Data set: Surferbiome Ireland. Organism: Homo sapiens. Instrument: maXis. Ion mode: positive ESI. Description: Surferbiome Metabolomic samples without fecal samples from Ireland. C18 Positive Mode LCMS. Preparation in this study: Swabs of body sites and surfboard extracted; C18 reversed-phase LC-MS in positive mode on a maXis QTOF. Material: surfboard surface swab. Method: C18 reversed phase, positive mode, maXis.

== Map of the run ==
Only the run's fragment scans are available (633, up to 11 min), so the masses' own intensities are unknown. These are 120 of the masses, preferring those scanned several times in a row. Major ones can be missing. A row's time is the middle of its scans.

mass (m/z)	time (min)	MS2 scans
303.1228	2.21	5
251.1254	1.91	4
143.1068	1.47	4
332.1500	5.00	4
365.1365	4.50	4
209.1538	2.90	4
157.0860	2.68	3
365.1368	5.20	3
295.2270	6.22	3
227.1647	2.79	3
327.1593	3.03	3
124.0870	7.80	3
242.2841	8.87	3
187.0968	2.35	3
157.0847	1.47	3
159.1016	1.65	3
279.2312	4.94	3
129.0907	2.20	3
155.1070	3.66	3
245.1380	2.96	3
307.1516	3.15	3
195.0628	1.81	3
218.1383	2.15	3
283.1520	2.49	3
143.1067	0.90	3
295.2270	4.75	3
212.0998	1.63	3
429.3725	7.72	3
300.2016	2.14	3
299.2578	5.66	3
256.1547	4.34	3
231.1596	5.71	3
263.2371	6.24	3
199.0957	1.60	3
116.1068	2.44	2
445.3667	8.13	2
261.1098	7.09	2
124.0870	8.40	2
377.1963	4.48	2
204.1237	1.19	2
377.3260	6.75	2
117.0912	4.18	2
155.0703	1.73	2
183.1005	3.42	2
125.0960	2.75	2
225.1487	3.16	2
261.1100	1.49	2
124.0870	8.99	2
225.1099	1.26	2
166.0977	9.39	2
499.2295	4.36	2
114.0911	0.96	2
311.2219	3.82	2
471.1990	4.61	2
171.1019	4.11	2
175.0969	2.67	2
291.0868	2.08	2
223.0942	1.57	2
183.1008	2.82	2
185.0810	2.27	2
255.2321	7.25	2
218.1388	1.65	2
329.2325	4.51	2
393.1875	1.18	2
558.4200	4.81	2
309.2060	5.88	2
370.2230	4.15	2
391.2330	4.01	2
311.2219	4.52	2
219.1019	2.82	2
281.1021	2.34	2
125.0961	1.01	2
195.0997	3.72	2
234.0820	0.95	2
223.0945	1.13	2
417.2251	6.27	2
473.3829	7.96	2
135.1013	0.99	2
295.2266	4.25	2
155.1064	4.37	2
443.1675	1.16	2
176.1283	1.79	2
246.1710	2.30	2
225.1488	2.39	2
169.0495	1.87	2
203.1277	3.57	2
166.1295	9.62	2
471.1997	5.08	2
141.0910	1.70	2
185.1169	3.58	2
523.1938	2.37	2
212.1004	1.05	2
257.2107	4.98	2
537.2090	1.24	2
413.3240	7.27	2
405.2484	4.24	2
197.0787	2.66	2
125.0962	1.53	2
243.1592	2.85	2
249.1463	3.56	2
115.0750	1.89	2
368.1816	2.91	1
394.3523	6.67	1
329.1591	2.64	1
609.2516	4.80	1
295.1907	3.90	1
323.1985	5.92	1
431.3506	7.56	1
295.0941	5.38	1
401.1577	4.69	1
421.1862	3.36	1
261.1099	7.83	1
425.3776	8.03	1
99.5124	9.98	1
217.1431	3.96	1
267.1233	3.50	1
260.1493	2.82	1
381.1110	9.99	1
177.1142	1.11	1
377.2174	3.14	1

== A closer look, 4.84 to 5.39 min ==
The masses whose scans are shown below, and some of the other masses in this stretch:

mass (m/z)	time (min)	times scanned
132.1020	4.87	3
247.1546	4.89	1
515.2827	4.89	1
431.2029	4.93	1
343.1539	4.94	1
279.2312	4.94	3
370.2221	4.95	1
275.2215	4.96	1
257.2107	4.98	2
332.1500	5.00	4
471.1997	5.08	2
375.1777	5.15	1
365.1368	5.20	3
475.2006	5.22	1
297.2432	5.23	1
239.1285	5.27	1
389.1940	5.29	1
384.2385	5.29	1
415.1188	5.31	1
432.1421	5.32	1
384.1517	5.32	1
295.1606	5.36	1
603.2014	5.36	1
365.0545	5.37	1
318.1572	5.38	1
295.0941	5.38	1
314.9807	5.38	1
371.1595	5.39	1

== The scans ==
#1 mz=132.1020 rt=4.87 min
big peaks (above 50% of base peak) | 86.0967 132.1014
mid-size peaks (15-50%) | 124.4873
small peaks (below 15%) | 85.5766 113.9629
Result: Ion C6H14NO2+, likely [M+H]+ of C6H13NO2; structure open. Confidence 0.99.
Candidates for C6H13NO2 [M+H]+, with the chance of each:
0.23 Leucine, CC(C)CC(N)C(=O)O
0.10 Isoleucine, CCC(C)C(N)C(=O)O
0.67 other
Annotated peaks:
m/z 86.0967 C5H12N+
m/z 132.1014 precursor

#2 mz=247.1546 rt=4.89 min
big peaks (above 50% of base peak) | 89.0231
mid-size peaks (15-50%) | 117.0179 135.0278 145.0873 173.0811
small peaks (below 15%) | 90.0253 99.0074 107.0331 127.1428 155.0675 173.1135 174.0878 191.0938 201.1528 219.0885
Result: Likely dibutyl (s)-malate, CCCCOC(=O)CC(O)C(=O)OCCCC (C12H22O5, [M+H]+). Confidence 0.73.
Candidates for C12H22O5 [M+H]+, with the chance of each:
0.73 dibutyl (s)-malate, CCCCOC(=O)CC(O)C(=O)OCCCC
0.27 other
Annotated peaks:
m/z 89.0231 C3H5O3+
m/z 107.0331 C3H7O4+
m/z 117.0179 C4H5O4+
m/z 135.0278 C4H7O5+
m/z 173.0811 C8H13O4+

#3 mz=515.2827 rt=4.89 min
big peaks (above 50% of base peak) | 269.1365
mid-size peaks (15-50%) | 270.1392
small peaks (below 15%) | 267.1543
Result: Elutes with scan 2, and together they fit one molecule, C12H22O5, as [M+H]+ there and [2M+Na]+ here. Likely dibutyl (s)-malate, CCCCOC(=O)CC(O)C(=O)OCCCC (C12H22O5, [2M+Na]+). This ion alone may not settle the call. Confidence 0.70.
Annotated peaks:
m/z 269.1365 C12H22NaO5+

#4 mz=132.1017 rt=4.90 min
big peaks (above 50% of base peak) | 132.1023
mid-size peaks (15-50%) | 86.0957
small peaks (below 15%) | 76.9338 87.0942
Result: Ion C6H14NO2+, likely [M+H]+ of C6H13NO2; structure open. Confidence 0.90.
Candidates for C6H13NO2 [M+H]+, with the chance of each:
0.26 Isoleucine, CCC(C)C(N)C(=O)O
0.05 Leucine, CC(C)CC(N)C(=O)O
0.69 other
Annotated peaks:
m/z 86.0957 C5H12N+
m/z 132.1023 precursor

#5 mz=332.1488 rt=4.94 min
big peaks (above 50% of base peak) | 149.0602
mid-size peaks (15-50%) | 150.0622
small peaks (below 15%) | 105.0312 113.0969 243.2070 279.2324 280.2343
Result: Composition C18H22NO5+; not identified further. A better scan would help confirm this. Confidence 0.94.
Annotated peaks:
m/z 149.0602 C9H9O2+

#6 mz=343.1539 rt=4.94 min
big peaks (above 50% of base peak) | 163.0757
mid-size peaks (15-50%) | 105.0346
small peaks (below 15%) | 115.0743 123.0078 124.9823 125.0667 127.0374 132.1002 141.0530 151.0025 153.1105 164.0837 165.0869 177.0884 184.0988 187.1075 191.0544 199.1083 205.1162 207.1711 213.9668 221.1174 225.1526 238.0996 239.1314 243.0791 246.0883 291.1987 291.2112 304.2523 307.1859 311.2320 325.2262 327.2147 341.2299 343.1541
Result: [M+H]+ of C20H22O5; probably Di(propylene glycol) dibenzoate, CC(COCC(C)OC(=O)c1ccccc1)OC(=O)c1ccccc1 or a near isomer. Confidence 0.74.
Candidates for C20H22O5 [M+H]+, with the chance of each:
0.43 Di(propylene glycol) dibenzoate, CC(COCC(C)OC(=O)c1ccccc1)OC(=O)c1ccccc1
0.09 2-(2-benzoyloxypropoxy)propyl benzoate, CC(COC(=O)c1ccccc1)OCC(C)OC(=O)c1ccccc1
0.07 3-(3-benzoyloxypropoxy)propyl benzoate, O=C(OCCCOCCCOC(=O)c1ccccc1)c1ccccc1
0.41 other
Annotated peaks:
m/z 163.0757 C10H11O2+
m/z 164.0837 C10H12O2+•
m/z 221.1174 C13H17O3+
m/z 243.0791 C18H11O+
m/z 343.1541 precursor

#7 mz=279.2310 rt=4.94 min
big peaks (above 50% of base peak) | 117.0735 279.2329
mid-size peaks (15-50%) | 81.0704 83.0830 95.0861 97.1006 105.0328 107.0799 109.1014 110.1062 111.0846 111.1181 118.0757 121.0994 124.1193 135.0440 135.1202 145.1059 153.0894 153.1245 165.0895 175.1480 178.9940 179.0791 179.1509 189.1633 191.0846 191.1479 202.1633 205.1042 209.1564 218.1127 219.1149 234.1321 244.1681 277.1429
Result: Composition C18H31O2+; not identified further. A better scan would help confirm this. Much of the strong signal is not assigned to this ion.

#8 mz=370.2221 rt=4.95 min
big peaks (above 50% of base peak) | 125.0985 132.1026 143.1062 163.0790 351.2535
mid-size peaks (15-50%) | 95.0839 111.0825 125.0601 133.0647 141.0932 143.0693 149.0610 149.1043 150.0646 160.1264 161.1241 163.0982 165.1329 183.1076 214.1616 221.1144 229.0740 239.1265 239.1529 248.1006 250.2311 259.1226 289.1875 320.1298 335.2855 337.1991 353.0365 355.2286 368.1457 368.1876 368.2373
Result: Ion formula probably C19H32NO6+. This ion alone may not settle the call. Much of the strong signal is not assigned to this ion.

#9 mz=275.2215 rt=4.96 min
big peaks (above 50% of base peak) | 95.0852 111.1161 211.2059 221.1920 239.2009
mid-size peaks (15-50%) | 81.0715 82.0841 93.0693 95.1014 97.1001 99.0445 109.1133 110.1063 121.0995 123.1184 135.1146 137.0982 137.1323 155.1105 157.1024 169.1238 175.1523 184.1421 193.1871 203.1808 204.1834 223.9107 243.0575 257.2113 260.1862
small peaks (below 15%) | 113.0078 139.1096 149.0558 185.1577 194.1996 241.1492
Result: Composition C15H31O4+; not identified further.

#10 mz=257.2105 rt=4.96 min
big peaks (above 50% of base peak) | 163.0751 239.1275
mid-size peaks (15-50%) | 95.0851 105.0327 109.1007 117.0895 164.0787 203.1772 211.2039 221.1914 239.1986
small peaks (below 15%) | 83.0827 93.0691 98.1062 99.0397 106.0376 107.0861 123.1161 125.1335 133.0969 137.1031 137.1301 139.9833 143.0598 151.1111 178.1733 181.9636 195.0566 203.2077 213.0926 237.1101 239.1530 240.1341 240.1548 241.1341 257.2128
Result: Ion formula probably C15H29O3+. A better scan would help confirm this. Much of the strong signal is not assigned to this ion.

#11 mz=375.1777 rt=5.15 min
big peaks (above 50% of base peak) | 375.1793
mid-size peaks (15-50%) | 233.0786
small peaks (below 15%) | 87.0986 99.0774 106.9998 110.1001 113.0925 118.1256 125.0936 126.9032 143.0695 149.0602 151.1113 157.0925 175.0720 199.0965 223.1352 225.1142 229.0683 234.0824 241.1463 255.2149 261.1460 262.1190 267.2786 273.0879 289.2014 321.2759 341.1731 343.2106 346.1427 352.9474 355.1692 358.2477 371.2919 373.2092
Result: Ion formula probably C19H28NaO6+. Confidence 0.57.
Annotated peaks:
m/z 149.0602 C9H9O2+
m/z 151.1113 C10H15O+
m/z 229.0683 C8H14NaO6+
m/z 233.0786 C11H14NaO4+
m/z 261.1460 C14H22NaO3+
m/z 375.1793 precursor

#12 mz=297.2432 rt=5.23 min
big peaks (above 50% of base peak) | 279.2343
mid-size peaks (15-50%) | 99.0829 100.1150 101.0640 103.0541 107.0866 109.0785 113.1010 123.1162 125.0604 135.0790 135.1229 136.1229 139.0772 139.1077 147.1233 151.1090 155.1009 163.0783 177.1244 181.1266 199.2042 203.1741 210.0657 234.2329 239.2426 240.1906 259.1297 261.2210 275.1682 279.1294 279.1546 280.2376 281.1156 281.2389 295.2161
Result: Composition C18H33O3+; not identified further. Much of the strong signal is not assigned to this ion.

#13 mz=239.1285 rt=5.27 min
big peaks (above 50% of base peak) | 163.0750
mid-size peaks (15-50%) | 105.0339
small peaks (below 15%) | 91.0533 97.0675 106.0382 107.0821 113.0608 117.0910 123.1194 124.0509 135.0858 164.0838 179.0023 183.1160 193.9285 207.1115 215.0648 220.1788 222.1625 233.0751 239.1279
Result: Ion C13H19O4+, likely [M+H]+ of C13H18O4; structure open. A better scan would help confirm this. Confidence 0.91.
Candidates for C13H18O4 [M+H]+, with the chance of each:
0.35 1-(2-hydroxypropoxy)propan-2-yl benzoate, CC(O)COCC(C)OC(=O)c1ccccc1
0.09 1-(1-hydroxypropan-2-yloxy)propan-2-yl benzoate, CC(CO)OCC(C)OC(=O)c1ccccc1
0.56 other
Annotated peaks:
m/z 91.0533 C7H7+
m/z 105.0339 C7H5O+
m/z 117.0910 C6H13O2+
m/z 163.0750 C10H11O2+
m/z 239.1279 precursor

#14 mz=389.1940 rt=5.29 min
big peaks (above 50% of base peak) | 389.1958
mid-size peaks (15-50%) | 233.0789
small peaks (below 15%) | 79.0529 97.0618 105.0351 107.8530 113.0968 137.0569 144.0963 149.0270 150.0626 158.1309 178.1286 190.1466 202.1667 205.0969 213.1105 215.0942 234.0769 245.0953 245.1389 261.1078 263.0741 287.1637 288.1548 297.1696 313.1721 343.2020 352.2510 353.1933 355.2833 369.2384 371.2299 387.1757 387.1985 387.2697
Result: Ion formula probably C20H30NaO6+.

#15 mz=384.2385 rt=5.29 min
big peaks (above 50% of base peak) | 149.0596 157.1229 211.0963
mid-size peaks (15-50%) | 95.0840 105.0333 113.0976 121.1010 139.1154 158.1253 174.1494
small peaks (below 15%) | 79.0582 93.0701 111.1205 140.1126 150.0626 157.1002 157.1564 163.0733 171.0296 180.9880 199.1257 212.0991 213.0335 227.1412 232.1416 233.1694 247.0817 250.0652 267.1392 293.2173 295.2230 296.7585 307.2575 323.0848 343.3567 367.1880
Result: Ion formula probably C20H34NO6+. Confidence 0.87.
Candidates for C20H30O6 [M+NH4]+, with the chance of each:
0.13 2-[2-(2-heptanoyloxyethoxy)ethoxy]ethyl benzoate, CCCCCCC(=O)OCCOCCOCCOC(=O)c1ccccc1
0.04 2-[2-[2-(4-formylphenoxy)ethoxy]ethoxy]ethyl heptanoate, CCCCCCC(=O)OCCOCCOCCOc1ccc(C=O)cc1
0.83 other
Annotated peaks:
m/z 93.0701 C7H9+
m/z 105.0333 C7H5O+
m/z 121.1010 C9H13+
m/z 149.0596 C9H9O2+
m/z 157.1002 C12H13+
m/z 157.1229 C9H17O2+
m/z 171.0296 C7H7O5+
m/z 174.1494 C9H20NO2+
m/z 211.0963 C11H15O4+
m/z 267.1392 C18H19O2+

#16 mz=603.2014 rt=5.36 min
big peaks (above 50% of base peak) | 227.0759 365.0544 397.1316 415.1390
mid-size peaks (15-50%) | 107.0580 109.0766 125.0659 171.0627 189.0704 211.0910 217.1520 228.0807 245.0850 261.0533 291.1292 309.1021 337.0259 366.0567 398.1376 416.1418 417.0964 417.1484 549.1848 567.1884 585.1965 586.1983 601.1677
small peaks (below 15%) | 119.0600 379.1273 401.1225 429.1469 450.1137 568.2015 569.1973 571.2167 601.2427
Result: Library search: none. No formula scored well. By mass alone: 119.0600 C7H7N2+, 109.0766 C6H9N2+.

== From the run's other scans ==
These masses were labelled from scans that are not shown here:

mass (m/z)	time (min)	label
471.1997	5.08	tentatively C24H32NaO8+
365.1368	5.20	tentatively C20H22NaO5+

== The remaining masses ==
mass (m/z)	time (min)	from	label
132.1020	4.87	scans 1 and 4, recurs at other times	probably C6H13NO2 [M+H]+ (perhaps background, or a peak's tail)
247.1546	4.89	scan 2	likely dibutyl (s)-malate, C12H22O5 [M+H]+, usually a lab contaminant
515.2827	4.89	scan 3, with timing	probably [2M+Na]+ of the molecule that gives 247.1546 (likely dibutyl (s)-malate), usually a lab contaminant
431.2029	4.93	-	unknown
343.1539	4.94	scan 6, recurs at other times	likely Di(propylene glycol) dibenzoate or an isomer, C20H22O5 [M+H]+, usually a lab contaminant (perhaps background, or a peak's tail)
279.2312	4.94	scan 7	probably C18H31O2+ (the spectrum may be mixed)
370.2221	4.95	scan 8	tentatively C19H32NO6+ (the spectrum may be mixed)
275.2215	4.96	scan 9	probably C15H31O4+
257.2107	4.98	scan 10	tentatively C15H29O3+ (the spectrum may be mixed)
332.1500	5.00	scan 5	probably C18H22NO5+
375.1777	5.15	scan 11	tentatively C19H28NaO6+
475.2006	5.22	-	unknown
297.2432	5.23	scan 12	probably C18H33O3+ (the spectrum may be mixed)
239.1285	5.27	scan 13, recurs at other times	probably C13H18O4 [M+H]+ (perhaps background, or a peak's tail)
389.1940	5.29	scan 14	tentatively C20H30NaO6+
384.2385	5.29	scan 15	tentatively C20H34NO6+
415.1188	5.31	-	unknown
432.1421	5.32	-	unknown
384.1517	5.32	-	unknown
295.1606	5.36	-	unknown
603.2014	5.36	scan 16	unknown
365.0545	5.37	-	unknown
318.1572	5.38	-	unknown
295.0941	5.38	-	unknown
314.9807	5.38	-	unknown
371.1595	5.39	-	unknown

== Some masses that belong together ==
- At 4.89 min, 2 masses probably come from one molecule, likely dibutyl (s)-malate (C12H22O5), usually a lab contaminant: 247.1546 [M+H]+ and 515.2827 [2M+Na]+.